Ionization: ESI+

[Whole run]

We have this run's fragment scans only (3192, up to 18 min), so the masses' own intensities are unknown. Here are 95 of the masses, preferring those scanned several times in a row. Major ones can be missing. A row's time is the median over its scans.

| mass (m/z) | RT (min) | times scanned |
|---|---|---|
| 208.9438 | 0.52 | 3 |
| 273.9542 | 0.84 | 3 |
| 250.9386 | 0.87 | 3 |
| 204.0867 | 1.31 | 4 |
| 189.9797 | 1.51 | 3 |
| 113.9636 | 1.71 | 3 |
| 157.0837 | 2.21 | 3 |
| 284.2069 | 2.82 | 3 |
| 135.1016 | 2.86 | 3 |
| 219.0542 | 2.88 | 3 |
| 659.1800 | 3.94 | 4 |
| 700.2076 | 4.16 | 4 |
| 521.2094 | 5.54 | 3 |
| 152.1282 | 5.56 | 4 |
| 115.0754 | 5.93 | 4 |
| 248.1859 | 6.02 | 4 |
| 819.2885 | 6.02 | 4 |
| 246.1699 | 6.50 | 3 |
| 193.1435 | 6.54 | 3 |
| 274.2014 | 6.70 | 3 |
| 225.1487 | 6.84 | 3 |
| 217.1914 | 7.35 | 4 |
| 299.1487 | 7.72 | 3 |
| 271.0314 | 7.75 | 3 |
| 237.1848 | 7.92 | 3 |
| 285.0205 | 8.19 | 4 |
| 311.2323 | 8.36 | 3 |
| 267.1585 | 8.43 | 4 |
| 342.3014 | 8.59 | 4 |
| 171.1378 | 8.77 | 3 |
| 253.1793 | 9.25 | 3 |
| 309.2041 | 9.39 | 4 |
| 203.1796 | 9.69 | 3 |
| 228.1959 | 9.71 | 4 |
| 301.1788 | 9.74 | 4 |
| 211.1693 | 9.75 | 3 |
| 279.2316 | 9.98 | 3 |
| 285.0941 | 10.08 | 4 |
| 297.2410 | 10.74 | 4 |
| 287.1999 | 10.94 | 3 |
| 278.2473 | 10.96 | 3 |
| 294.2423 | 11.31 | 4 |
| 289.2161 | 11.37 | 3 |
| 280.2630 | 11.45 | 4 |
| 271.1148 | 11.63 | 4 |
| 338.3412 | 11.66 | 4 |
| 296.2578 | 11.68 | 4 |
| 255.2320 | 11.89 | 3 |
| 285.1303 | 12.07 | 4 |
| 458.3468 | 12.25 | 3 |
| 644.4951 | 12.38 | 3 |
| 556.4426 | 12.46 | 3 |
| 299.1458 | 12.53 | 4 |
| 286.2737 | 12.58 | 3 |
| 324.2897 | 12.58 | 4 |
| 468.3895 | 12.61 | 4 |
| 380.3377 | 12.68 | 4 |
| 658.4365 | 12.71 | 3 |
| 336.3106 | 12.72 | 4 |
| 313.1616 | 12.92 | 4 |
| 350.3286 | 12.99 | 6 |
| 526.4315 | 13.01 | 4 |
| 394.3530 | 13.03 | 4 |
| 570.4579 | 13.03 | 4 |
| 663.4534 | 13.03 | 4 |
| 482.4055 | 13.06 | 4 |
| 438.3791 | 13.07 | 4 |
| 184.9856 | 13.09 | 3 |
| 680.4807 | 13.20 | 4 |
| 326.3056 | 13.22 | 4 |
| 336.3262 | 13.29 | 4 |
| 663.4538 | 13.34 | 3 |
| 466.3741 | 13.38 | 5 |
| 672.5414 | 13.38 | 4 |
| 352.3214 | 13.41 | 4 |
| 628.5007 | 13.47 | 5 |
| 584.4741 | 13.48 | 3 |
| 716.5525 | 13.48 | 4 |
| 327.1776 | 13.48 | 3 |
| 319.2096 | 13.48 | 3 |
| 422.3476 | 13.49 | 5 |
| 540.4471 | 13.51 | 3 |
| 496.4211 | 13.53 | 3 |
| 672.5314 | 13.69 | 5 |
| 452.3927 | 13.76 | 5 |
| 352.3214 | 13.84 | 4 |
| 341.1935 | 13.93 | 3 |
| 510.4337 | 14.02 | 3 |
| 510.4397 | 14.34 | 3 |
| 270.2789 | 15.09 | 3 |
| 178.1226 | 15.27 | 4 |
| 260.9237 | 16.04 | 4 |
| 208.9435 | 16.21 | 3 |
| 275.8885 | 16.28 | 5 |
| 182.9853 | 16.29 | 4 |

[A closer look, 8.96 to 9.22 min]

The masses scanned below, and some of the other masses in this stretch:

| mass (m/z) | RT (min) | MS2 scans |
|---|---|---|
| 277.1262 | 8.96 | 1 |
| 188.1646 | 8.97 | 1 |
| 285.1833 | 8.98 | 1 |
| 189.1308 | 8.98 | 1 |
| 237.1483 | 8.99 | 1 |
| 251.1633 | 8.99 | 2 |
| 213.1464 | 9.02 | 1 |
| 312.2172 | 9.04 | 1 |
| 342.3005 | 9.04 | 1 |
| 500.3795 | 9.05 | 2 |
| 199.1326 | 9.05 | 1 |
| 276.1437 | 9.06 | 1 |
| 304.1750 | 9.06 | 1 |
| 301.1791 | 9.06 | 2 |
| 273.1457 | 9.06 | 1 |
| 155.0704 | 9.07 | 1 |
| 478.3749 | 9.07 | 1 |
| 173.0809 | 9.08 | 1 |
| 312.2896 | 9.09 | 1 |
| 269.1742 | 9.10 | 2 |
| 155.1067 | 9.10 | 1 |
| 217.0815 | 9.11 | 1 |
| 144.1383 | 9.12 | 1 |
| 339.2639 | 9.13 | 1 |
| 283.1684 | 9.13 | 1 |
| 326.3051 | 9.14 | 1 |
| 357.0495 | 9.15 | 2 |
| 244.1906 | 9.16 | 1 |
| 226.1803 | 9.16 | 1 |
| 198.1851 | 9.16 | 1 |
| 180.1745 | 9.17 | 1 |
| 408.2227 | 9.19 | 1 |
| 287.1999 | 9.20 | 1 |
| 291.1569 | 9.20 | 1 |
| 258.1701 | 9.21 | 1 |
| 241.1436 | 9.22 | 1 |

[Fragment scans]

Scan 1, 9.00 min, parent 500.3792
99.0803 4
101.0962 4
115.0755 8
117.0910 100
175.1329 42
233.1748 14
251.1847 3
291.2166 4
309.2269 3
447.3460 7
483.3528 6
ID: [M+NH4]+ of C24H50O9, probably PPG (8), CC(O)COC(C)COC(C)COC(C)COC(C)COC(C)COC(C)COC(C)CO. Confidence 0.77. Likely class: Organooxygen compounds.
Chance of each structure for C24H50O9 [M+NH4]+:
0.77 PPG (8), CC(O)COC(C)COC(C)COC(C)COC(C)COC(C)COC(C)COC(C)CO
0.05 OCCCOCCCOCCCOCCCOCCCOCCCOCCCOCCCO
0.04 CC(O)COC(C)COC(C)COC(C)COCC(C)OCC(C)OCC(C)OCC(C)O
0.14 not listed
Peaks:
m/z 483.3528 C24H51O9+
m/z 233.1748 C12H25O4+
m/z 175.1329 C9H19O3+
m/z 117.0910 C6H13O2+
m/z 115.0755 C6H11O2+
m/z 99.0803 C6H11O+

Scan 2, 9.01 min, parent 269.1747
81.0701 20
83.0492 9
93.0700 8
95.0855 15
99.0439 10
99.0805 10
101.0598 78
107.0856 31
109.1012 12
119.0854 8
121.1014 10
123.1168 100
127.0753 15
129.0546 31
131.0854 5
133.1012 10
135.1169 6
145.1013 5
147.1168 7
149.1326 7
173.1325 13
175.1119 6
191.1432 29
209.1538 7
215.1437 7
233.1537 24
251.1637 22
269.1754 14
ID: Ion formula C15H25O4+; adduct and structure open. Confidence 0.99.
Peaks:
m/z 269.1754 precursor
m/z 251.1637 C15H23O3+
m/z 233.1537 C15H21O2+
m/z 215.1437 C15H19O+
m/z 209.1538 C13H21O2+
m/z 191.1432 C13H19O+
m/z 175.1119 C12H15O+
m/z 173.1325 C13H17+
m/z 149.1326 C11H17+
m/z 147.1168 C11H15+
m/z 145.1013 C11H13+
m/z 135.1169 C10H15+
m/z 133.1012 C10H13+
m/z 131.0854 C10H11+
m/z 129.0546 C6H9O3+
m/z 127.0753 C7H11O2+
m/z 123.1168 C9H15+
m/z 121.1014 C9H13+
m/z 119.0854 C9H11+
m/z 109.1012 C8H13+
m/z 107.0856 C8H11+
m/z 101.0598 C5H9O2+
m/z 99.0805 C6H11O+
m/z 99.0439 C5H7O2+
m/z 95.0855 C7H11+
m/z 93.0700 C7H9+
m/z 83.0492 C5H7O+
m/z 81.0701 C6H9+

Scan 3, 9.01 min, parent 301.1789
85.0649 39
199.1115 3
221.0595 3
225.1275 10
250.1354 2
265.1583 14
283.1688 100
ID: Ion formula C19H25O3+; adduct and structure open. Confidence 1.00.
Peaks:
m/z 283.1688 C19H23O2+
m/z 265.1583 C19H21O+
m/z 225.1275 C16H17O+
m/z 85.0649 C5H9O+

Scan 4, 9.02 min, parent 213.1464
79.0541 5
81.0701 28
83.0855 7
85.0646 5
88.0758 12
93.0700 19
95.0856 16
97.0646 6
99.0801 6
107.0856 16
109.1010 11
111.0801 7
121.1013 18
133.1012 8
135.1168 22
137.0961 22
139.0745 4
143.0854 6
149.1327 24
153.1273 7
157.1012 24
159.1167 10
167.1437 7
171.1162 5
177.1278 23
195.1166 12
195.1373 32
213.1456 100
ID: Fragments with one fitting formula: 109.1010 C8H13+, 79.0541 C6H7+.

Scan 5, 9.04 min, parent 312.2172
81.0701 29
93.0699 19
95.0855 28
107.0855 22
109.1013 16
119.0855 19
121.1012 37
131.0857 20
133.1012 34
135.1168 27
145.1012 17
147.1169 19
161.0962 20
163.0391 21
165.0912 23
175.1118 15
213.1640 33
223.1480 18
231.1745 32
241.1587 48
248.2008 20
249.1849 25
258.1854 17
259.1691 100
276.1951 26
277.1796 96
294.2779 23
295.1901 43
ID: Ion formula C17H30NO4+; adduct and structure open. Confidence 0.99.
Peaks:
m/z 295.1901 C17H27O4+
m/z 277.1796 C17H25O3+
m/z 276.1951 C17H26NO2+
m/z 259.1691 C17H23O2+
m/z 258.1854 C17H24NO+
m/z 249.1849 C16H25O2+
m/z 248.2008 C16H26NO+
m/z 241.1587 C17H21O+
m/z 231.1745 C16H23O+
m/z 223.1480 C17H19+
m/z 213.1640 C16H21+
m/z 165.0912 C10H13O2+
m/z 163.0391 C9H7O3+
m/z 161.0962 C11H13O+
m/z 147.1169 C11H15+
m/z 145.1012 C11H13+
m/z 135.1168 C10H15+
m/z 133.1012 C10H13+
m/z 131.0857 C10H11+
m/z 121.1012 C9H13+
m/z 119.0855 C9H11+
m/z 109.1013 C8H13+
m/z 107.0855 C8H11+
m/z 95.0855 C7H11+
m/z 93.0699 C7H9+
m/z 81.0701 C6H9+

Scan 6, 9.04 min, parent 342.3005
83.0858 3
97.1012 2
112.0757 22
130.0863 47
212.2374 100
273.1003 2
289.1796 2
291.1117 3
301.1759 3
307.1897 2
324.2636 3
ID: Ranked ion formulas (unconfirmed): C20H40NO3+, score 0.85. The first would be C20H39NO3 as [M+H]+. If C20H40NO3+: peaks explained: 212.2374 C14H30N+, 130.0863 C6H12NO2+, 112.0757 C6H10NO+.

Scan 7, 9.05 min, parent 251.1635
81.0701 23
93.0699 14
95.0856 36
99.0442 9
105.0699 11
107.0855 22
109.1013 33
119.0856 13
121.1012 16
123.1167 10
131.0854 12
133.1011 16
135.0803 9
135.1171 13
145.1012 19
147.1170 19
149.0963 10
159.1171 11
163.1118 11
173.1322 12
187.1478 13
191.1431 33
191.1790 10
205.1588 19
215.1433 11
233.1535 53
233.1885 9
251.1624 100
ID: Tentative: 3a-hydroxy-3,5a,9-trimethyl-2H,3H,3aH,4H,5H,5aH,6H,7H,8H,9bH-naphtho[1,2-b]furan-2-one (C15H22O3, [M+H]+), CC1=C2C3OC(=O)C(C)C3(O)CCC2(C)CCC1, or a close isomer. (Lipids and lipid-like molecules / Prenol lipids).
Peaks:
m/z 251.1624 precursor
m/z 233.1535 C15H21O2+
m/z 215.1433 C15H19O+
m/z 205.1588 C14H21O+
m/z 187.1478 C14H19+
m/z 163.1118 C11H15O+
m/z 159.1171 C12H15+
m/z 149.0963 C10H13O+
m/z 147.1170 C11H15+
m/z 145.1012 C11H13+
m/z 135.1171 C10H15+
m/z 135.0803 C9H11O+
m/z 133.1011 C10H13+
m/z 131.0854 C10H11+
m/z 121.1012 C9H13+
m/z 119.0856 C9H11+
m/z 109.1013 C8H13+
m/z 107.0855 C8H11+
m/z 105.0699 C8H9+
m/z 95.0856 C7H11+
m/z 93.0699 C7H9+
m/z 81.0701 C6H9+

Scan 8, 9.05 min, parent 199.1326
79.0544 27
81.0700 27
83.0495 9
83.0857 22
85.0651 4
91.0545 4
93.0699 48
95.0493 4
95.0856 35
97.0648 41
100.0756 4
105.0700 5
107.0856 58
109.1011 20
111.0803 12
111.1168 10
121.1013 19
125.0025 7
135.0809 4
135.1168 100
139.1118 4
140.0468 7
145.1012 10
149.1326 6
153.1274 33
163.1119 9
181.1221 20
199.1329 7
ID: Ion C11H19O3+, likely [M+H]+ of C11H18O3; structure open. Confidence 0.74.
Peaks:
m/z 199.1329 precursor
m/z 181.1221 C11H17O2+
m/z 163.1119 C11H15O+
m/z 153.1274 C10H17O+
m/z 145.1012 C11H13+
m/z 135.1168 C10H15+
m/z 135.0809 C9H11O+
m/z 121.1013 C9H13+
m/z 111.1168 C8H15+
m/z 111.0803 C7H11O+
m/z 109.1011 C8H13+
m/z 107.0856 C8H11+
m/z 105.0700 C8H9+
m/z 97.0648 C6H9O+
m/z 95.0856 C7H11+
m/z 95.0493 C6H7O+
m/z 93.0699 C7H9+
m/z 91.0545 C7H7+
m/z 85.0651 C5H9O+
m/z 83.0857 C6H11+
m/z 83.0495 C5H7O+
m/z 81.0700 C6H9+
m/z 79.0544 C6H7+

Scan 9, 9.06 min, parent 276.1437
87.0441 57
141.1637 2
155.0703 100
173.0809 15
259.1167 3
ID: Ion formula C12H22NO6+; adduct and structure open. Confidence 1.00.
Peaks:
m/z 173.0809 C8H13O4+
m/z 155.0703 C8H11O3+
m/z 87.0441 C4H7O2+

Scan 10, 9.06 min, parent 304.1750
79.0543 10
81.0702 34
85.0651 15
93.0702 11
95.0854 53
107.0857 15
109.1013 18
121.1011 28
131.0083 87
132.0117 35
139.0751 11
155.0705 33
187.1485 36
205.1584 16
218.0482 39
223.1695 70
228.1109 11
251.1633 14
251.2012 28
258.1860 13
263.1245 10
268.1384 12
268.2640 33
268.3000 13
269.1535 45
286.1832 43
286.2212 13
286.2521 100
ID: Tentative composition C14H26NO6+. The call may need more than this one scan.

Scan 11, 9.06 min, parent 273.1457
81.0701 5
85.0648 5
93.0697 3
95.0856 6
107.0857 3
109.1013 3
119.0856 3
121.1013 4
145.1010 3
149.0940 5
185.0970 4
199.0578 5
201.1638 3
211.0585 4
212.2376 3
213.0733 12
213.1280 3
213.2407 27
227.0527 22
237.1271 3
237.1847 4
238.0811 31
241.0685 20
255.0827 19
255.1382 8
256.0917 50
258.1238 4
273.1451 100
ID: Elutes with scan 7, and the two masses fit one molecule, C15H22O3, as [M+H]+ there and [M+Na]+ here. That would make the ion C15H22NaO3+.

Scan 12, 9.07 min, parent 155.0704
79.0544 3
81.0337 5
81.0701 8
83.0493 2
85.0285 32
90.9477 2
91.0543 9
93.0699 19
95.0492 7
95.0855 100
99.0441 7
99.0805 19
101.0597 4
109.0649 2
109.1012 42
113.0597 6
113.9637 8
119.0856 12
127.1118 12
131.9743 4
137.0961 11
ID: Ion formula C8H11O3+; adduct and structure open. Confidence 0.99.
Peaks:
m/z 113.0597 C6H9O2+
m/z 99.0805 C6H11O+
m/z 99.0441 C5H7O2+
m/z 95.0492 C6H7O+
m/z 93.0699 C7H9+
m/z 91.0543 C7H7+
m/z 85.0285 C4H5O2+
m/z 81.0701 C6H9+
m/z 81.0337 C5H5O+

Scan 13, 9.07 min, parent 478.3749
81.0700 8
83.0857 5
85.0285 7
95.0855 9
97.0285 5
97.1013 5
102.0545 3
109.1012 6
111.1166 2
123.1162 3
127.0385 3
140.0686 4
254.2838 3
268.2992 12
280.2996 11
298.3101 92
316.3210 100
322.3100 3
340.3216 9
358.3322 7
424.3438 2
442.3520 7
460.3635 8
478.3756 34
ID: A weak lead: HexSPB 19:0;O2, C25H51NO7, [M+H]+. Confidence 0.79.
Peaks:
m/z 478.3756 precursor
m/z 460.3635 C25H50NO6+
m/z 442.3520 C25H48NO5+
m/z 358.3322 C21H44NO3+
m/z 340.3216 C21H42NO2+
m/z 316.3210 C19H42NO2+
m/z 298.3101 C19H40NO+
m/z 280.2996 C19H38N+
m/z 268.2992 C18H38N+
m/z 109.1012 C8H13+
m/z 97.1013 C7H13+
m/z 97.0285 C5H5O2+
m/z 95.0855 C7H11+
m/z 85.0285 C4H5O2+
m/z 83.0857 C6H11+
m/z 81.0700 C6H9+

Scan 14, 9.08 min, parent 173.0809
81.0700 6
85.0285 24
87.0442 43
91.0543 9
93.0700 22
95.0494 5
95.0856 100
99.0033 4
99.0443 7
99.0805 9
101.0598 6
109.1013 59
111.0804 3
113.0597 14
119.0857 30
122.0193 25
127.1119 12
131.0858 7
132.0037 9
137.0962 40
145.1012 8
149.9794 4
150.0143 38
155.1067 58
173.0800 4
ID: Ion C8H13O4+, likely [M+H]+ of C8H12O4; structure open.

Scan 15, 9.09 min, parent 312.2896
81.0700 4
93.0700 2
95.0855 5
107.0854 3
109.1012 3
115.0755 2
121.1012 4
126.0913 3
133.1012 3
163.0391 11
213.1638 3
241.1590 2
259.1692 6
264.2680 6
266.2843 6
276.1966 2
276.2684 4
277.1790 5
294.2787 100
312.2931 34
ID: Ion formula C19H38NO2+; adduct and structure open. Confidence 1.00.
Peaks:
m/z 312.2931 precursor
m/z 294.2787 C19H36NO+
m/z 276.2684 C19H34N+
m/z 266.2843 C18H36N+
m/z 264.2680 C18H34N+
m/z 95.0855 C7H11+
m/z 81.0700 C6H9+

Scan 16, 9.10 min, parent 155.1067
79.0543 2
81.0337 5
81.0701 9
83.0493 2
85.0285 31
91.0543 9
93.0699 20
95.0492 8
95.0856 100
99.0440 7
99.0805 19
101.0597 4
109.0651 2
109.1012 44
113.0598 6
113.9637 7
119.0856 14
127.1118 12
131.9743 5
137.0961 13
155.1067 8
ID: Ion formula C9H15O2+; adduct and structure open. Confidence 1.00.
Peaks:
m/z 155.1067 precursor
m/z 137.0961 C9H13O+
m/z 127.1118 C8H15O+
m/z 119.0856 C9H11+
m/z 113.0598 C6H9O2+
m/z 109.1012 C8H13+
m/z 99.0805 C6H11O+
m/z 99.0440 C5H7O2+
m/z 95.0856 C7H11+
m/z 95.0492 C6H7O+
m/z 93.0699 C7H9+
m/z 91.0543 C7H7+
m/z 85.0285 C4H5O2+
m/z 81.0701 C6H9+
m/z 81.0337 C5H5O+

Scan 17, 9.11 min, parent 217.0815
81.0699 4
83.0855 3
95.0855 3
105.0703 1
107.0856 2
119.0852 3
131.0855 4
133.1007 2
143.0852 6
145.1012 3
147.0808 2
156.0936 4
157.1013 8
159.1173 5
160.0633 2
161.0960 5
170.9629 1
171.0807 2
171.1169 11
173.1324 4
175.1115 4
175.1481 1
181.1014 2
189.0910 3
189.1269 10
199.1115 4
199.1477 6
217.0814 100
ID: Fragments with one fitting formula: 157.1013 C12H13+, 133.1007 C10H13+, 119.0852 C9H11+, 105.0703 C8H9+.

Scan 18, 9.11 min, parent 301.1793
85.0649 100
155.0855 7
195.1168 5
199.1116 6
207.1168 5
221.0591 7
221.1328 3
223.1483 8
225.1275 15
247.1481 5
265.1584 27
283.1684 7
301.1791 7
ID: Tentative composition C19H25O3+. Another ion of the same compound would help confirm this. Confidence 0.80.
Peaks:
m/z 301.1791 precursor
m/z 283.1684 C19H23O2+
m/z 265.1584 C19H21O+
m/z 247.1481 C19H19+
m/z 225.1275 C16H17O+
m/z 223.1483 C17H19+
m/z 207.1168 C16H15+
m/z 199.1116 C14H15O+
m/z 195.1168 C15H15+
m/z 155.0855 C12H11+
m/z 85.0649 C5H9O+

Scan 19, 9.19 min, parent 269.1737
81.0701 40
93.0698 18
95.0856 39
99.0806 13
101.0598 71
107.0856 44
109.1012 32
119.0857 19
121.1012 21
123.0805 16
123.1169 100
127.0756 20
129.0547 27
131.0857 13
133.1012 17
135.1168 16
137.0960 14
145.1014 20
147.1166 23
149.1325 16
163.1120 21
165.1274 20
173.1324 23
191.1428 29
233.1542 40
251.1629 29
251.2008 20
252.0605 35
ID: Ion formula C15H25O4+; adduct and structure open. Confidence 0.99.
Peaks:
m/z 251.1629 C15H23O3+
m/z 233.1542 C15H21O2+
m/z 191.1428 C13H19O+
m/z 173.1324 C13H17+
m/z 165.1274 C11H17O+
m/z 163.1120 C11H15O+
m/z 149.1325 C11H17+
m/z 147.1166 C11H15+
m/z 145.1014 C11H13+
m/z 137.0960 C9H13O+
m/z 135.1168 C10H15+
m/z 133.1012 C10H13+
m/z 131.0857 C10H11+
m/z 129.0547 C6H9O3+
m/z 127.0756 C7H11O2+
m/z 123.1169 C9H15+
m/z 123.0805 C8H11O+
m/z 121.1012 C9H13+
m/z 119.0857 C9H11+
m/z 109.1012 C8H13+
m/z 107.0856 C8H11+
m/z 101.0598 C5H9O2+
m/z 99.0806 C6H11O+
m/z 95.0856 C7H11+
m/z 93.0698 C7H9+
m/z 81.0701 C6H9+

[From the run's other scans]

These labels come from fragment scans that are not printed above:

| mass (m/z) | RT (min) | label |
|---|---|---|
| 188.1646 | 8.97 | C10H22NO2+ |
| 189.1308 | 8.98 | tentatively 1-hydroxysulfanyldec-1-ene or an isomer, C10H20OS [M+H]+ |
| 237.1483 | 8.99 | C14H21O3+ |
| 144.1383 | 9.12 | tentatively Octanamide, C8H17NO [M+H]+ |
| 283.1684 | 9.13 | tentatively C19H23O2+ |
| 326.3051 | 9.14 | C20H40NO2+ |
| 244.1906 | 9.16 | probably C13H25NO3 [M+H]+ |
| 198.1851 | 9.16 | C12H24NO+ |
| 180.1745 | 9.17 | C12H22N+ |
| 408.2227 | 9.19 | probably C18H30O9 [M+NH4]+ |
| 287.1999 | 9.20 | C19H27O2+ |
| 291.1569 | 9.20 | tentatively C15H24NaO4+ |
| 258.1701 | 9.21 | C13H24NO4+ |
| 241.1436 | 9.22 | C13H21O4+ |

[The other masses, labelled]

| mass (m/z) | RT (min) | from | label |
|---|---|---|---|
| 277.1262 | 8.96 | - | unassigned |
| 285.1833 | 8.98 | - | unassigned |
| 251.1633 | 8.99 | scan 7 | tentatively 3a-hydroxy-3,5a,9-trimethyl-2H,3H,3aH,4H,5H,5aH,6H,7H,8H,9bH-naphtho[1,2-b]furan-2-one or an isomer, C15H22O3 [M+H]+ |
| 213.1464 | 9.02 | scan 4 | unassigned |
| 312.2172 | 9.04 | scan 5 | C17H30NO4+ |
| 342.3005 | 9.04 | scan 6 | unassigned |
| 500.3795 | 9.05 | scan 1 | likely PPG (8), C24H50O9 [M+NH4]+, usually a lab contaminant |
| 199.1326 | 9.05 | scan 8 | probably C11H18O3 [M+H]+ |
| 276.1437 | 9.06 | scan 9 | C12H22NO6+ |
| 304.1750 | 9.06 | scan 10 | tentatively C14H26NO6+ |
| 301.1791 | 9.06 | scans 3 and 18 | C19H25O3+ |
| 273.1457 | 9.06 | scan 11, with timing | probably [M+Na]+ of the molecule that gives 251.1633 (C15H22O3) |
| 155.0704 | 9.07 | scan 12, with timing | probably [M+H-H2O]+ of the molecule that gives 173.0809 (C8H12O4) |
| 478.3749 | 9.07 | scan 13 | tentatively HexSPB 19:0;O2, C25H51NO7 [M+H]+ |
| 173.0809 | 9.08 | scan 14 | probably C8H12O4 [M+H]+ |
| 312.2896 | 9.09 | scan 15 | C19H38NO2+ |
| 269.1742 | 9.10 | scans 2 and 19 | C15H25O4+ |
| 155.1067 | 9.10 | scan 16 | C9H15O2+ |
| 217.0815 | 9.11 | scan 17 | unassigned |
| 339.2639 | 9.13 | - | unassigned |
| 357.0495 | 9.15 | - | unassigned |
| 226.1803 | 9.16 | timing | probably [M+H-H2O]+ of the molecule that gives 244.1906 (C13H25NO3) |

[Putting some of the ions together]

- At 8.99 min, 2 masses probably come from one molecule, tentatively 3a-hydroxy-3,5a,9-trimethyl-2H,3H,3aH,4H,5H,5aH,6H,7H,8H,9bH-naphtho[1,2-b]furan-2-one or an isomer (C15H22O3): 251.1633 [M+H]+ and 273.1457 [M+Na]+.
- At 9.08 min, 2 masses probably come from one molecule, C8H12O4: 173.0809 [M+H]+ and 155.0704 [M+H-H2O]+.
- At 9.16 min, 2 masses probably come from one molecule, C13H25NO3: 244.1906 [M+H]+ and 226.1803 [M+H-H2O]+.